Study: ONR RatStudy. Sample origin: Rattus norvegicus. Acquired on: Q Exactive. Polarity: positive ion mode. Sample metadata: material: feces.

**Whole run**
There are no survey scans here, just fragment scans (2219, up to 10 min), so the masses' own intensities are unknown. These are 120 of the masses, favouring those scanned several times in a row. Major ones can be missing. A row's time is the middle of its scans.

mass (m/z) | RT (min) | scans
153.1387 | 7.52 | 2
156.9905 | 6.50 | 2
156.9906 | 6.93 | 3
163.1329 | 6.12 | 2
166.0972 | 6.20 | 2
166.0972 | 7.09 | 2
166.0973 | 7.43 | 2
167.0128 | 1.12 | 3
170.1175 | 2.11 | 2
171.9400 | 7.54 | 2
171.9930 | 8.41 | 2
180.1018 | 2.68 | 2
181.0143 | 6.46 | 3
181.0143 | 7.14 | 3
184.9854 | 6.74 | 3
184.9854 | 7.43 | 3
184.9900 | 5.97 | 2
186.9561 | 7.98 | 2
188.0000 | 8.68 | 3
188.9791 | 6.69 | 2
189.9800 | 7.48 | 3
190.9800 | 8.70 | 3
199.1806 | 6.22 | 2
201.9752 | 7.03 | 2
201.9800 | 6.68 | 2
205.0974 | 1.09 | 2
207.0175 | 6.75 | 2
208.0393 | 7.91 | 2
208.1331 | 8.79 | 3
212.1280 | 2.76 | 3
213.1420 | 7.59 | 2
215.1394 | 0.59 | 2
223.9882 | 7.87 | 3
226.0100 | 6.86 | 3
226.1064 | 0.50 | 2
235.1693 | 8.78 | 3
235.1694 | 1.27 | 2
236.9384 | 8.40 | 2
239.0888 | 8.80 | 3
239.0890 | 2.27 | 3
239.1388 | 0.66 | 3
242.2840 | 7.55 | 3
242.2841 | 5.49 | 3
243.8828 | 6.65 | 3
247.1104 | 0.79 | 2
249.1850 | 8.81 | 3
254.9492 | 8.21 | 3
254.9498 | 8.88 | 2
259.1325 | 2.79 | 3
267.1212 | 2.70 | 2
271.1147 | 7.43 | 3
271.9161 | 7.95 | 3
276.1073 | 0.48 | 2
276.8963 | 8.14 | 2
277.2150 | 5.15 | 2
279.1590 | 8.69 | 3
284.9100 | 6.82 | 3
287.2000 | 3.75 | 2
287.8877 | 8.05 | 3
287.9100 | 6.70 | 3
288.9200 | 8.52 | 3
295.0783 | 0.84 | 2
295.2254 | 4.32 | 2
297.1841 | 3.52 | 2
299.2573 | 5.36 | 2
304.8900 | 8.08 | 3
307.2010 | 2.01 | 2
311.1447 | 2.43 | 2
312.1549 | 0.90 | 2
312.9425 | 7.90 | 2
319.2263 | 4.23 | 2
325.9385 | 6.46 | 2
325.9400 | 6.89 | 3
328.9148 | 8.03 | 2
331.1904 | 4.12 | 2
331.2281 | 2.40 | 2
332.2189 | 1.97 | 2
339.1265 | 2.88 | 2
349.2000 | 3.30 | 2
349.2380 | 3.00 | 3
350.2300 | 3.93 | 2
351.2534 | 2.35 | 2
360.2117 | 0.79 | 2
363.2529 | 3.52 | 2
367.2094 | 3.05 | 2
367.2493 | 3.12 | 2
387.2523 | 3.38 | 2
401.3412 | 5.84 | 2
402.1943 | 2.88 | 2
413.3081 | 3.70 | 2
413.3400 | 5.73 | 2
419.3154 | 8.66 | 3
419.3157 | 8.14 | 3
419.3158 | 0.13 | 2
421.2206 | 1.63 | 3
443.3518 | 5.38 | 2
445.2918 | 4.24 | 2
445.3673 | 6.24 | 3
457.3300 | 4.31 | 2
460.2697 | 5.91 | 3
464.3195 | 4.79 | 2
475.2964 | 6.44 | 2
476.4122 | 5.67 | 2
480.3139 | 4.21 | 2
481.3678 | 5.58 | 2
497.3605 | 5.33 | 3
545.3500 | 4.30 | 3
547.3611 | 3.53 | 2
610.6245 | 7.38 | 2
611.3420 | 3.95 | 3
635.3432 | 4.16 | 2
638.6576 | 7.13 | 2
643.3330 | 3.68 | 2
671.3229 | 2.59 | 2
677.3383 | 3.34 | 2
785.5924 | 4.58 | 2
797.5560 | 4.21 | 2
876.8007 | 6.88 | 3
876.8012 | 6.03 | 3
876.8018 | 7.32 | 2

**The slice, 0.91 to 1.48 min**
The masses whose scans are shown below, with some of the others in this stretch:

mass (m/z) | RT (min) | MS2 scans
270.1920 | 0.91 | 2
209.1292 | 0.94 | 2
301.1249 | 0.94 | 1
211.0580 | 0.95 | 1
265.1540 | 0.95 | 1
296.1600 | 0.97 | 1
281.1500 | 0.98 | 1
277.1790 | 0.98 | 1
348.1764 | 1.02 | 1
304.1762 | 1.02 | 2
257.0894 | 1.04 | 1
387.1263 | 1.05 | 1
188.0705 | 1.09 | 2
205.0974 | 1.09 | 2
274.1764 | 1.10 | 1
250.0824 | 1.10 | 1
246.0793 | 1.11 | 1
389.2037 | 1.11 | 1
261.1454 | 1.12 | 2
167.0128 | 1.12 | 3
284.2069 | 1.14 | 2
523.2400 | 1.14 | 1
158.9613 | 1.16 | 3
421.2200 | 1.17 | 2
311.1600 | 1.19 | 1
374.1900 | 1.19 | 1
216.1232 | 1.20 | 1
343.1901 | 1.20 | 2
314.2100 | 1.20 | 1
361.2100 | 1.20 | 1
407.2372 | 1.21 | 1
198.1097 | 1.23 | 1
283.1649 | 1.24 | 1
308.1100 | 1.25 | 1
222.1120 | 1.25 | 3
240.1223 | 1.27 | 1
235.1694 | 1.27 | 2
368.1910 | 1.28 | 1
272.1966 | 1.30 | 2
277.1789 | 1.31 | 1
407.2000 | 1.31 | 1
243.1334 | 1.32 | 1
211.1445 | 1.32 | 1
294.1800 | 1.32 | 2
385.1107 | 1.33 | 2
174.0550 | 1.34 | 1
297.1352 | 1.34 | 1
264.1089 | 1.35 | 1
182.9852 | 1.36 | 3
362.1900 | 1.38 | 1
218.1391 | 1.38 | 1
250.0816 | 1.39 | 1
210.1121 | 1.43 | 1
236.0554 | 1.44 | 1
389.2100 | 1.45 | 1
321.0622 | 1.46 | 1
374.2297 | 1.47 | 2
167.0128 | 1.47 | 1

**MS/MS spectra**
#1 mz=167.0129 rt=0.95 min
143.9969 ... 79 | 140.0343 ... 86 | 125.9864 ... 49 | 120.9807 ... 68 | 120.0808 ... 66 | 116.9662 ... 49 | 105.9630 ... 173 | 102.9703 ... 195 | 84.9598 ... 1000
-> Reads as inorganic or metal-containing ion. (p = 0.80)

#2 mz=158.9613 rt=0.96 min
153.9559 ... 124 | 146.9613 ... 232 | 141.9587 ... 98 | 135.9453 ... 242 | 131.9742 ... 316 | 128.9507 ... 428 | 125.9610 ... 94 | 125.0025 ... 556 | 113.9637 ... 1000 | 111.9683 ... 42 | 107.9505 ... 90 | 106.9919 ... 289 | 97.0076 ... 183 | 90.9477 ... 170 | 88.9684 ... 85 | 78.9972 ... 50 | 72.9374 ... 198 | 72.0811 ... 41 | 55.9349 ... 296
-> Reads as salt cluster ion. (p = 0.80)

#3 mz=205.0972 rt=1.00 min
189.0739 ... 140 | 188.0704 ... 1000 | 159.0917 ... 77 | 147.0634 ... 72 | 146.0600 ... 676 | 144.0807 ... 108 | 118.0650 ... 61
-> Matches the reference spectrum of Tryptophan. Formula C11H12N2O2, ion [M+H]+, structure c1ccc2c(CC(N)C(=O)O)c[nH]c2c1. The isomer O=C(O)CNCc1c[nH]c2ccccc12 fits about as well.
Peaks:
  188.0704 C11H10NO2+ loss of NH3
  159.0917 C10H11N2+ loss of CH2O2
  146.0600 C9H8NO+ loss of C2H5NO
  144.0807 C10H10N+ loss of CH3NO2
  118.0650 C8H8N+ loss of C3H5NO2

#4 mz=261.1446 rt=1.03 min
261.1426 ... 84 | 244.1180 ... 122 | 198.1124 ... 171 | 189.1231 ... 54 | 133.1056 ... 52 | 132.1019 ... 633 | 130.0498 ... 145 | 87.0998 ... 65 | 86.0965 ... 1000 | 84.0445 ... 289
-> [M+H]+ of gamma-Glutamylleucine (C11H20N2O5); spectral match. CC(C)CC(N=C(O)CCC(N)C(=O)O)C(=O)O No standard was run, so an isomer is possible.
Peaks:
  261.1426 C11H21N2O5+ (precursor)
  244.1180 C11H18NO5+ loss of NH3
  198.1124 C10H16NO3+ loss of CH5NO2
  132.1019 C6H14NO2+
  130.0498 C5H8NO3+
  86.0965 C5H12N+
  84.0445 C4H6NO+

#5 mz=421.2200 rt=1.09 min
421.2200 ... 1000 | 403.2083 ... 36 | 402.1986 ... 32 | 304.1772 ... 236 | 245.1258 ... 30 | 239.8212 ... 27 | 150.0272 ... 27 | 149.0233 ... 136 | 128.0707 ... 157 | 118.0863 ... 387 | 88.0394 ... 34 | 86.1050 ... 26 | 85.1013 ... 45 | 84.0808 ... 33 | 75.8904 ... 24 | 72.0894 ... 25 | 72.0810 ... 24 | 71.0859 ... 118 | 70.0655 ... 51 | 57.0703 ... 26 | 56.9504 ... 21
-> Fragments with one fitting formula: 118.0863 C5H12NO2+, 88.0394 C3H6NO2+, 85.1013 C6H13+, 84.0808 C5H10N+, 72.0810 C4H10N+, 71.0859 C5H11+, 70.0655 C4H8N+, 57.0703 C4H9+. Candidate ion formulas, none certain: C18H33N2O9+, score 0.10. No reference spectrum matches.

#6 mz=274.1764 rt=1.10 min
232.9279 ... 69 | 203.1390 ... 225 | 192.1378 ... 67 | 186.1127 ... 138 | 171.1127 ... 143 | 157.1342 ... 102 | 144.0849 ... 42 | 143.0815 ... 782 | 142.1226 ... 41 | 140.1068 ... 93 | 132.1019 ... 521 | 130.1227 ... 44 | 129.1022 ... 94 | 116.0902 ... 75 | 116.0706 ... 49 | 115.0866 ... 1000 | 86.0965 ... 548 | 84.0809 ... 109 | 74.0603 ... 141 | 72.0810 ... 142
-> Ion C12H24N3O4+, likely [M+H]+ of C12H23N3O4; structure open. (p = 0.96).
Peaks:
  203.1390 C9H19N2O3+ loss of C3H5NO
  186.1127 C9H16NO3+ loss of C3H8N2O
  171.1127 C8H15N2O2+
  157.1342 C8H17N2O+
  143.0815 C6H11N2O2+
  142.1226 C8H16NO+
  140.1068 C8H14NO+
  132.1019 C6H14NO2+
  130.1227 C7H16NO+
  129.1022 C6H13N2O+
  116.0706 C5H10NO2+
  115.0866 C5H11N2O+
  86.0965 C5H12N+
  84.0809 C5H10N+
  74.0603 C3H8NO+
  72.0810 C4H10N+
Possible structures for C12H23N3O4 [M+H]+ (probability):
  Ala-Ala-Leu, CC(C)CC(NC(=O)C(C)NC(=O)C(C)N)C(=O)O (0.19)
  Ala-Ala-Ile, CCC(C)C(NC(=O)C(C)NC(=O)C(C)N)C(=O)O (0.14)
  other (0.67)

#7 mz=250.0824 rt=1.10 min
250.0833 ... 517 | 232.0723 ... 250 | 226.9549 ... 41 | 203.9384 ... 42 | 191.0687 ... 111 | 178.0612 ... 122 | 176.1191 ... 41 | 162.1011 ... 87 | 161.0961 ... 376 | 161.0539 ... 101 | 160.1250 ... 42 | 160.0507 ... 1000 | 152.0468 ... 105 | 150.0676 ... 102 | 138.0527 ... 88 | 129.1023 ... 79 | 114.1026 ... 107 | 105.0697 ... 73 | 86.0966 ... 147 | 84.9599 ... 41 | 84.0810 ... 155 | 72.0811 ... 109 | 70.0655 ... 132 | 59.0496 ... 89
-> Ion formula probably C11H12N3O4+. (p = 0.53).
Peaks:
  250.0833 C11H12N3O4+ (precursor)
  232.0723 C11H10N3O3+ loss of H2O
  191.0687 C9H9N3O2+•
  178.0612 C8H8N3O2+ loss of C3H4O2
  160.0507 C8H6N3O+ loss of C3H6O3
  152.0468 C8H8O3+•
  150.0676 C9H10O2+•
  105.0697 C8H9+
  70.0655 C4H8N+
  59.0496 C3H7O+

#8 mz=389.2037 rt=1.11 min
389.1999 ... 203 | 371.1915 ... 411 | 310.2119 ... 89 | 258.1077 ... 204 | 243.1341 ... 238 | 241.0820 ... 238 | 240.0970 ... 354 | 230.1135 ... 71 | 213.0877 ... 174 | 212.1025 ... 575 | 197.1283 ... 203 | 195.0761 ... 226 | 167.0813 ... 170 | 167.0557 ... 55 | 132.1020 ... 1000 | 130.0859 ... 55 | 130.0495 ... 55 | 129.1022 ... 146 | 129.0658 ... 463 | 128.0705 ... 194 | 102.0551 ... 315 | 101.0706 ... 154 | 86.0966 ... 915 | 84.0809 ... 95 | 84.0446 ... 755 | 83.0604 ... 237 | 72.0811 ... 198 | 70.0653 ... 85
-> Ion C16H29N4O7+, likely [M+H]+ of C16H28N4O7; structure open. (p = 0.99).
Peaks:
  389.1999 C16H29N4O7+ (precursor)
  371.1915 C16H27N4O6+ loss of H2O
  258.1077 C10H16N3O5+
  243.1341 C11H19N2O4+
  241.0820 C10H13N2O5+
  240.0970 C10H14N3O4+
  230.1135 C9H16N3O4+
  213.0877 C9H13N2O4+
  212.1025 C9H14N3O3+
  197.1283 C10H17N2O2+
  195.0761 C9H11N2O3+
  167.0813 C8H11N2O2+
  132.1020 C6H14NO2+
  130.0859 C6H12NO2+
  130.0495 C5H8NO3+
  129.1022 C6H13N2O+
  129.0658 C5H9N2O2+
  128.0705 C6H10NO2+
  102.0551 C4H8NO2+
  101.0706 C4H9N2O+
  86.0966 C5H12N+
  84.0809 C5H10N+
  84.0446 C4H6NO+
  83.0604 C4H7N2+
  72.0811 C4H10N+
  70.0653 C4H8N+
Possible structures for C16H28N4O7 [M+H]+ (probability):
  Gln-Glu-Leu, CC(C)CC(NC(=O)C(CCC(=O)O)NC(=O)C(N)CCC(N)=O)C(=O)O (0.34)
  Gln-Glu-Ile, CCC(C)C(NC(=O)C(CCC(=O)O)NC(=O)C(N)CCC(N)=O)C(=O)O (0.09)
  Glu-Gln-Leu, CC(C)CC(NC(=O)C(CCC(N)=O)NC(=O)C(N)CCC(=O)O)C(=O)O (0.08)
  other (0.49)

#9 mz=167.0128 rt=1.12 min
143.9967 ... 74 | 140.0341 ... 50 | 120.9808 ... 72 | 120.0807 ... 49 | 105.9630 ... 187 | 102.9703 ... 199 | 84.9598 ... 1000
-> Reads as inorganic or metal-containing ion. (p = 0.80)

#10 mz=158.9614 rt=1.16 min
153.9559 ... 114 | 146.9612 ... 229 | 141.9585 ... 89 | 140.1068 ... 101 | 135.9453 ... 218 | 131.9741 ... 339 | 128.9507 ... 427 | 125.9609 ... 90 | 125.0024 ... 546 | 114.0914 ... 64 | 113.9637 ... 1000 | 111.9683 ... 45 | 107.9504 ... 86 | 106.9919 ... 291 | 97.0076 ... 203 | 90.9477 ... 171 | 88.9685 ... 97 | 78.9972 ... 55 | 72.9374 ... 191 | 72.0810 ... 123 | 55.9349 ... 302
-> Reads as salt cluster ion. (p = 0.80)

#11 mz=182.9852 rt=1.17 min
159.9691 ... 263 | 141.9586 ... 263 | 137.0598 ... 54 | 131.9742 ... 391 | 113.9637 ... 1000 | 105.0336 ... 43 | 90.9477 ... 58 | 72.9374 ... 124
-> Reads as inorganic or metal-containing ion. (p = 0.80)

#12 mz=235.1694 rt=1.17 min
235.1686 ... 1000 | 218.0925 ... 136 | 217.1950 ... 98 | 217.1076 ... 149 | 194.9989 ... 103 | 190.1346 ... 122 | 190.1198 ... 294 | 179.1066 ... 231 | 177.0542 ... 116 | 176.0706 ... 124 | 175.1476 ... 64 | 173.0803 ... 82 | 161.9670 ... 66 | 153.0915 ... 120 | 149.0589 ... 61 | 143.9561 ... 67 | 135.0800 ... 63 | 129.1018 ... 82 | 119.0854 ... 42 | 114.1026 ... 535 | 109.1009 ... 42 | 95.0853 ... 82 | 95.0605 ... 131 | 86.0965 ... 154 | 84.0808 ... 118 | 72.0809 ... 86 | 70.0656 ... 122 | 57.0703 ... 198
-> Precursor loses C4H8 to 179.1066, C2H4O2 to 175.1476. Fragments with one fitting formula: 119.0854 C9H11+, 109.1009 C8H13+, 95.0853 C7H11+, 86.0965 C5H12N+, 84.0808 C5H10N+, 72.0809 C4H10N+, 70.0656 C4H8N+, 57.0703 C4H9+. Possible markers: 86.0965 (leucine or isoleucine immonium), 84.0808 (lysine or pipecolate immonium), 70.0656 (proline immonium). Formula: undetermined. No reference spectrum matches.

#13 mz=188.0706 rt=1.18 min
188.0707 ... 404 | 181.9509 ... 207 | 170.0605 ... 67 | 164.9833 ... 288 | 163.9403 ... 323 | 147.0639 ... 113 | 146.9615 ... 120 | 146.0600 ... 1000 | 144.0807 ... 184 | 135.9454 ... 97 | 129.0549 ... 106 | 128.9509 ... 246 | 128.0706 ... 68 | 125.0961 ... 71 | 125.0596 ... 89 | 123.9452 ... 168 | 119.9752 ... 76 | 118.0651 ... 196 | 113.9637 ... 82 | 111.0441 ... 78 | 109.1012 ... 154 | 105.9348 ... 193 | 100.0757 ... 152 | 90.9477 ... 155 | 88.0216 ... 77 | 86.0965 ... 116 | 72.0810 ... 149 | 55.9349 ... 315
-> Elutes with scan 3, and together they fit one molecule, C11H12N2O2, as [M+H]+ there and [M+H-NH3]+ here. That would make the ion C11H10NO2+.

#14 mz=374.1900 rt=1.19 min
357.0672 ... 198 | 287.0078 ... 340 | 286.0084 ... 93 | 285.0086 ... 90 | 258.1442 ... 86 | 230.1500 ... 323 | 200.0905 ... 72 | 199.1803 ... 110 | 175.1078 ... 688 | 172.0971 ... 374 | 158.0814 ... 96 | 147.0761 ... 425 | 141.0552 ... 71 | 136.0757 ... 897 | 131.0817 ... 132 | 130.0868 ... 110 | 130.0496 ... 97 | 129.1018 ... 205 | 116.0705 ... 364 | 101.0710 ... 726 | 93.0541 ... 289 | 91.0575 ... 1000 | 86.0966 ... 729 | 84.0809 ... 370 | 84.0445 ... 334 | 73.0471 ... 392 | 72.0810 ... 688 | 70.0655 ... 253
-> Fragments with one fitting formula: 158.0814 C7H12NO3+, 147.0761 C5H11N2O3+, 141.0552 C7H9O3+, 130.0868 C6H12NO2+, 130.0496 C5H8NO3+, 116.0705 C5H10NO2+, 101.0710 C4H9N2O+, 93.0541 C3H9O3+, 86.0966 C5H12N+, 84.0809 C5H10N+, 84.0445 C4H6NO+, 72.0810 C4H10N+, 70.0655 C4H8N+. Possible markers: 86.0966 (leucine or isoleucine immonium), 84.0809 (lysine or pipecolate immonium), 84.0445 (glutamate or glutamine fragment). Formula: undetermined. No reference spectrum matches.

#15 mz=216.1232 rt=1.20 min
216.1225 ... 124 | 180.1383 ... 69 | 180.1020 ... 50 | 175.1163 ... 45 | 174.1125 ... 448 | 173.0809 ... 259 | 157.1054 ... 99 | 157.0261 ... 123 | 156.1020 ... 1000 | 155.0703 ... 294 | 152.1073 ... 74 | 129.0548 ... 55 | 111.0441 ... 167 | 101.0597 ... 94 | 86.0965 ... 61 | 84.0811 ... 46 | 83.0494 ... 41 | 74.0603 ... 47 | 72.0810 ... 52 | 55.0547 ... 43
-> Composition C10H18NO4+; not identified further. (p = 0.99).
Peaks:
  216.1225 C10H18NO4+ (precursor)
  180.1020 C10H14NO2+ loss of 2 H2O
  174.1125 C8H16NO3+ loss of C2H2O
  173.0809 C8H13O4+ loss of C2H5N
  156.1020 C8H14NO2+ loss of C2H4O2
  155.0703 C8H11O3+ loss of C2H7NO
  152.1073 C9H14NO+ loss of CH2O2 + H2O
  129.0548 C6H9O3+ loss of C4H9NO
  111.0441 C6H7O2+
  101.0597 C5H9O2+
  86.0965 C5H12N+
  84.0811 C5H10N+
  83.0494 C5H7O+
  74.0603 C3H8NO+
  72.0810 C4H10N+
  55.0547 C4H7+

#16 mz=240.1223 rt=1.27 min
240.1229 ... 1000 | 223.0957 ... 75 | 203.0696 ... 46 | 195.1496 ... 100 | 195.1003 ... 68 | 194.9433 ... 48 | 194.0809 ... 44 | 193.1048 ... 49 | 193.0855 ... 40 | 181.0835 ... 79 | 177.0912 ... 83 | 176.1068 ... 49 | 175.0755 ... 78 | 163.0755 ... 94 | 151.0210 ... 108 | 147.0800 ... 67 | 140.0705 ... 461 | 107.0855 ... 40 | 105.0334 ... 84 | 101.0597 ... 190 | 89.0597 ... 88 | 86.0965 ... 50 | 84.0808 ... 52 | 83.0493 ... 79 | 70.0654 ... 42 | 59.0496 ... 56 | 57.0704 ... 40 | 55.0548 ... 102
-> Ion formula probably C12H18NO4+. (p = 0.62).
Peaks:
  240.1229 C12H18NO4+ (precursor)
  223.0957 C12H15O4+ loss of NH3
  195.1003 C11H15O3+ loss of CH3NO
  194.0809 C10H12NO3+ loss of C2H6O
  193.0855 C11H13O3+ loss of CH5NO
  177.0912 C11H13O2+ loss of CH5NO2
  176.1068 C11H14NO+ loss of CH2O2 + H2O
  175.0755 C11H11O2+
  163.0755 C10H11O2+ loss of C2H7NO2
  147.0800 C10H11O+ loss of C2H7NO3
  140.0705 C7H10NO2+
  107.0855 C8H11+
  105.0334 C7H5O+
  101.0597 C5H9O2+
  89.0597 C4H9O2+
  86.0965 C5H12N+
  84.0808 C5H10N+
  83.0493 C5H7O+
  70.0654 C4H8N+
  59.0496 C3H7O+
  57.0704 C4H9+
  55.0548 C4H7+

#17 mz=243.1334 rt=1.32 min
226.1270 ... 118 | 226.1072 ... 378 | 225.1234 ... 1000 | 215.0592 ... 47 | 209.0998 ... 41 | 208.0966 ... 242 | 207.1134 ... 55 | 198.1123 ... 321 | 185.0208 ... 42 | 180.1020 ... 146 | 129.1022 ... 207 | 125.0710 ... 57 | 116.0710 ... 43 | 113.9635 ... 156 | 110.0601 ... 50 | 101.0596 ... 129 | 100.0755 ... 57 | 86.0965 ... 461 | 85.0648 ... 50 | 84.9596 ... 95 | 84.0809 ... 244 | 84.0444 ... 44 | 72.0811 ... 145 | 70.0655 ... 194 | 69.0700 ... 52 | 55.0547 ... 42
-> Ion C11H19N2O4+, likely [M+H]+ of C11H18N2O4; structure open. (p = 0.87).
Peaks:
  226.1072 C11H16NO4+ loss of NH3
  225.1234 C11H17N2O3+ loss of H2O
  208.0966 C11H14NO3+ loss of H2O + NH3
  207.1134 C11H15N2O2+ loss of 2 H2O
  198.1123 C10H16NO3+ loss of CH3NO
  180.1020 C10H14NO2+ loss of CH5NO2
  129.1022 C6H13N2O+
  125.0710 C6H9N2O+
  116.0710 C5H10NO2+
  110.0601 C6H8NO+
  101.0596 C5H9O2+
  100.0755 C5H10NO+
  86.0965 C5H12N+
  85.0648 C5H9O+
  84.0809 C5H10N+
  84.0444 C4H6NO+
  72.0811 C4H10N+
  70.0655 C4H8N+
  69.0700 C5H9+
  55.0547 C4H7+
Possible structures for C11H18N2O4 [M+H]+ (probability):
  Bicycloamid, CCCC1C(O)=NC2CCC(O)=NC2(O)C1O (0.26)
  6-amino-2-[(2S)-5-oxopyrrolidine-2-carbonyl]hexanoic acid, NCCCCC(C(=O)O)C(=O)C1CCC(=O)N1 (0.05)
  other (0.69)

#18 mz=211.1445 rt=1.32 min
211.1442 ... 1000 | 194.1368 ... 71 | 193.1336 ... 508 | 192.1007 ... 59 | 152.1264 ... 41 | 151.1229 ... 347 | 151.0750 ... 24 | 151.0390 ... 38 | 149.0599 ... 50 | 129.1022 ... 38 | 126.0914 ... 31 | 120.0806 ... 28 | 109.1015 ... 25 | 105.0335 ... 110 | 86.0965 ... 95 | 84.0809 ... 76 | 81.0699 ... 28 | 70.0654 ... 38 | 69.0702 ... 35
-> Ion formula probably C11H19N2O2+. (p = 0.54).
Peaks:
  211.1442 C11H19N2O2+ (precursor)
  193.1336 C11H17N2O+ loss of H2O
  151.1229 C9H15N2+ loss of C2H4O2
  151.0750 C9H11O2+ loss of C2H8N2
  129.1022 C6H13N2O+ loss of C5H6O
  126.0914 C7H12NO+ loss of C4H7NO
  120.0806 C8H10N+ loss of C3H9NO2
  109.1015 C8H13+
  105.0335 C7H5O+
  86.0965 C5H12N+
  84.0809 C5H10N+
  81.0699 C6H9+
  70.0654 C4H8N+
  69.0702 C5H9+

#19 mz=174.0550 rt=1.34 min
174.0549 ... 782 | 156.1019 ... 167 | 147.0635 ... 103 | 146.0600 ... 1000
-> Ion C10H8NO2+, likely [M+H]+ of C10H7NO2; structure open. (p = 0.99).
Peaks:
  174.0549 C10H8NO2+ (precursor)
  146.0600 C9H8NO+ loss of CO
Possible structures for C10H7NO2 [M+H]+ (probability):
  2-quinolinecarboxylic acid, O=C(O)c1ccc2ccccc2n1 (0.49)
  other (0.51)

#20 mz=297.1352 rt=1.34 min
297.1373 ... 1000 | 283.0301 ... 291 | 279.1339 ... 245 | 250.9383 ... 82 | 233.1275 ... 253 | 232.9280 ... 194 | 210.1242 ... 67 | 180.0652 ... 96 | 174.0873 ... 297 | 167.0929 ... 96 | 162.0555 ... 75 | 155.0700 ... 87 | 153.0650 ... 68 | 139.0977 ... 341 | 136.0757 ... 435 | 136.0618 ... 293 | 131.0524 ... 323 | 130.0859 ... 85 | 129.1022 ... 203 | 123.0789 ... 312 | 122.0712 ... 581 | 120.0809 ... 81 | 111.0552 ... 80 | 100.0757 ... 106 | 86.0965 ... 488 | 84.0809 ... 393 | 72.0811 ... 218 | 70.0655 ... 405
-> Fragments with one fitting formula: 120.0809 C8H10N+, 111.0552 C5H7N2O+, 86.0965 C5H12N+, 84.0809 C5H10N+, 72.0811 C4H10N+, 70.0655 C4H8N+. Possible markers: 86.0965 (leucine or isoleucine immonium), 84.0809 (lysine or pipecolate immonium), 70.0655 (proline immonium). Formula: undetermined. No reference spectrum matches.

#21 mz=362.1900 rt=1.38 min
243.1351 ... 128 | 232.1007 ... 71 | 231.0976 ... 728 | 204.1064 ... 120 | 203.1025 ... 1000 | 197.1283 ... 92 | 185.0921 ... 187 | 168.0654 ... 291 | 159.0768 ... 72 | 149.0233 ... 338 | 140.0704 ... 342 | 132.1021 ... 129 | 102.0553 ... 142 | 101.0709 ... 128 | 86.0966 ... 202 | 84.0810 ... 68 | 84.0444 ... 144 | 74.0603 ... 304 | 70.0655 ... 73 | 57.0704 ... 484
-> Ion C15H28N3O7+, likely [M+H]+ of C15H27N3O7; structure open. (p = 0.99).
Peaks:
  243.1351 C11H19N2O4+
  231.0976 C9H15N2O5+
  203.1025 C8H15N2O4+
  197.1283 C10H17N2O2+
  185.0921 C8H13N2O3+
  168.0654 C8H10NO3+
  159.0768 C6H11N2O3+
  149.0233 C8H5O3+
  140.0704 C7H10NO2+
  132.1021 C6H14NO2+
  102.0553 C4H8NO2+
  101.0709 C4H9N2O+
  86.0966 C5H12N+
  84.0810 C5H10N+
  84.0444 C4H6NO+
  74.0603 C3H8NO+
  70.0655 C4H8N+
  57.0704 C4H9+

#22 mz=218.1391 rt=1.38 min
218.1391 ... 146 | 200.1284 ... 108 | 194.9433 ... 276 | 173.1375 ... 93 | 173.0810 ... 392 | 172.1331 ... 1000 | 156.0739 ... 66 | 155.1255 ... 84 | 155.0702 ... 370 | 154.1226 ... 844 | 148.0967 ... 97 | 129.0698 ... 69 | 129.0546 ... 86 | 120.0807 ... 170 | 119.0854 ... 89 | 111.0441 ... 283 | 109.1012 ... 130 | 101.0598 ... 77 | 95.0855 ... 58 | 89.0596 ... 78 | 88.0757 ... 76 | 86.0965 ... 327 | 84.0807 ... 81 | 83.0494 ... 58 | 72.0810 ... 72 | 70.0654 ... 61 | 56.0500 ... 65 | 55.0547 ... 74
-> Composition C10H20NO4+; not identified further. (p = 1.00).
Peaks:
  218.1391 C10H20NO4+ (precursor)
  200.1284 C10H18NO3+ loss of H2O
  173.0810 C8H13O4+ loss of C2H7N
  172.1331 C9H18NO2+ loss of CH2O2
  155.0702 C8H11O3+
  154.1226 C9H16NO+ loss of CH2O2 + H2O
  148.0967 C6H14NO3+ loss of C4H6O
  129.0698 C10H9+
  129.0546 C6H9O3+ loss of C4H11NO
  120.0807 C8H10N+
  119.0854 C9H11+
  111.0441 C6H7O2+
  109.1012 C8H13+
  101.0598 C5H9O2+
  95.0855 C7H11+
  89.0596 C4H9O2+
  88.0757 C4H10NO+
  86.0965 C5H12N+
  84.0807 C5H10N+
  83.0494 C5H7O+
  72.0810 C4H10N+
  70.0654 C4H8N+
  56.0500 C3H6N+
  55.0547 C4H7+

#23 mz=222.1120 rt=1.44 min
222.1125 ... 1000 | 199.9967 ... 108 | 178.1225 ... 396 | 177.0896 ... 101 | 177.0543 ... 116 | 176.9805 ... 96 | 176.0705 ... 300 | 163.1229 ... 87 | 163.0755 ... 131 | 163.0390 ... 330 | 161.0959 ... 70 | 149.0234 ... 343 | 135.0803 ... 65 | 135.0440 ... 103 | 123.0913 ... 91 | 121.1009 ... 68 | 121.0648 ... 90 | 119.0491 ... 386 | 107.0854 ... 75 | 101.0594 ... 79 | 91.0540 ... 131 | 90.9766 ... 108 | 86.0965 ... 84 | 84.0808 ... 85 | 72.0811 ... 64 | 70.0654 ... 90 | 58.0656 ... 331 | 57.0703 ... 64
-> Ion C12H16NO3+, likely [M+H]+ of C12H15NO3; structure open. (p = 0.91).
Peaks:
  222.1125 C12H16NO3+ (precursor)
  178.1225 C11H16NO+ loss of CO2
  177.0543 C10H9O3+ loss of C2H7N
  176.0705 C10H10NO2+ loss of C2H6O
  163.0755 C10H11O2+ loss of C2H5NO
  163.0390 C9H7O3+ loss of C3H9N
  161.0959 C11H13O+ loss of CH3NO2
  149.0234 C8H5O3+ loss of C4H11N
  135.0803 C9H11O+ loss of C3H5NO2
  135.0440 C8H7O2+ loss of C4H9NO
  121.0648 C8H9O+
  119.0491 C8H7O+
  107.0854 C8H11+
  101.0594 C5H9O2+
  91.0540 C7H7+
  86.0965 C5H12N+
  84.0808 C5H10N+
  72.0811 C4H10N+
  70.0654 C4H8N+
  58.0656 C3H8N+
  57.0703 C4H9+

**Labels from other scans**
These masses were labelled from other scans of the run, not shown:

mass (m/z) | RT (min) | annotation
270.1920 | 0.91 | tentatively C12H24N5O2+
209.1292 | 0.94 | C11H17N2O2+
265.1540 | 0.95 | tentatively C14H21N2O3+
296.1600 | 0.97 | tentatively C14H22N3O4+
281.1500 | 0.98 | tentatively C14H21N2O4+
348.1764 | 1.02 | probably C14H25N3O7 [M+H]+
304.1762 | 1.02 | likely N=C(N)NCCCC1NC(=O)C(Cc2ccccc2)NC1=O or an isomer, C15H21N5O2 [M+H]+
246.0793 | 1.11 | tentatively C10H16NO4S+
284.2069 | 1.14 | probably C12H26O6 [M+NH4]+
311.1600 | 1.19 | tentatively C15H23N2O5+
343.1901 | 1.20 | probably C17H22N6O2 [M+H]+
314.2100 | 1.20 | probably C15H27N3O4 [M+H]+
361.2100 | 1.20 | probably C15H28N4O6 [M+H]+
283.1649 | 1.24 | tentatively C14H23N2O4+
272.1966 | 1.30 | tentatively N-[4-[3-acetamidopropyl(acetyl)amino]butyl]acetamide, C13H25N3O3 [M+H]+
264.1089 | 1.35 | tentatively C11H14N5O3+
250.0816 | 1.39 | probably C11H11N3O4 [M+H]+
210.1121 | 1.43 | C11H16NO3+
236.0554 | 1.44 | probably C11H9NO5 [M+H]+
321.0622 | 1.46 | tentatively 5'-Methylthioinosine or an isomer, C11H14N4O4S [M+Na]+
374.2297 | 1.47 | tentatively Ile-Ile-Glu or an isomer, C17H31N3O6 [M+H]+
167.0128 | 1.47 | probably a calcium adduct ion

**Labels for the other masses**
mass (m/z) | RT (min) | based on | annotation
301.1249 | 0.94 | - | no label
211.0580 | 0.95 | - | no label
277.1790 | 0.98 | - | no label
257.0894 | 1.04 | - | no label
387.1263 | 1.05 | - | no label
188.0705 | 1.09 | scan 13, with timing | probably [M+H-NH3]+ of the molecule that gives 205.0974 (putatively Tryptophan or an isomer)
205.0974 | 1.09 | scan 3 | putatively Tryptophan or an isomer, C11H12N2O2 [M+H]+
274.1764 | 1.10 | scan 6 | probably C12H23N3O4 [M+H]+
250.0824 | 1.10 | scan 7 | tentatively C11H12N3O4+
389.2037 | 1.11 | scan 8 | probably C16H28N4O7 [M+H]+
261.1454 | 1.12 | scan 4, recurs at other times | putatively gamma-Glutamylleucine or an isomer, C11H20N2O5 [M+H]+ (perhaps background, or a peak's tail)
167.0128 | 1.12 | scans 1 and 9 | probably an inorganic or metal-containing ion
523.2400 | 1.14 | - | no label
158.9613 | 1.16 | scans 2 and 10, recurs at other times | probably a salt cluster ion (perhaps background, or a peak's tail)
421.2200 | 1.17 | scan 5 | no label
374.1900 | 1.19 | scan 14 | no label
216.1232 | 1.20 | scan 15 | C10H18NO4+
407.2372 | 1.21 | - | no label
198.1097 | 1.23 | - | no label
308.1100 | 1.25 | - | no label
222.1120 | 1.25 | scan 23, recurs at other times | probably C12H15NO3 [M+H]+ (perhaps background, or a peak's tail)
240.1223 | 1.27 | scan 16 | tentatively C12H18NO4+
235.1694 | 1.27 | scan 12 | no label
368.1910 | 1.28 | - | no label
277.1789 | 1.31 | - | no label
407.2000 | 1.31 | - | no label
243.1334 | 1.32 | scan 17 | probably C11H18N2O4 [M+H]+
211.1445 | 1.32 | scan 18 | tentatively C11H19N2O2+
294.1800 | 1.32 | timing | probably [M+Na]+ of the molecule that gives 272.1966 (C13H25N3O3)
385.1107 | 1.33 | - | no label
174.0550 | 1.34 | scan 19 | probably C10H7NO2 [M+H]+
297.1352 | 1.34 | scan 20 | no label
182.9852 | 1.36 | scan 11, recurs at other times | probably an inorganic or metal-containing ion (perhaps background, or a peak's tail)
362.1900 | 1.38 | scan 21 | probably C15H27N3O7 [M+H]+
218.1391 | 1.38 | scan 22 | C10H20NO4+
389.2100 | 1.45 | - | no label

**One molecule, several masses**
- At 1.09 min, 2 masses probably come from one molecule, putatively Tryptophan or an isomer (C11H12N2O2): 205.0974 [M+H]+ and 188.0705 [M+H-NH3]+.
- At 1.30 min, 2 masses probably come from one molecule, tentatively N-[4-[3-acetamidopropyl(acetyl)amino]butyl]acetamide (C13H25N3O3): 272.1966 [M+H]+ and 294.1800 [M+Na]+.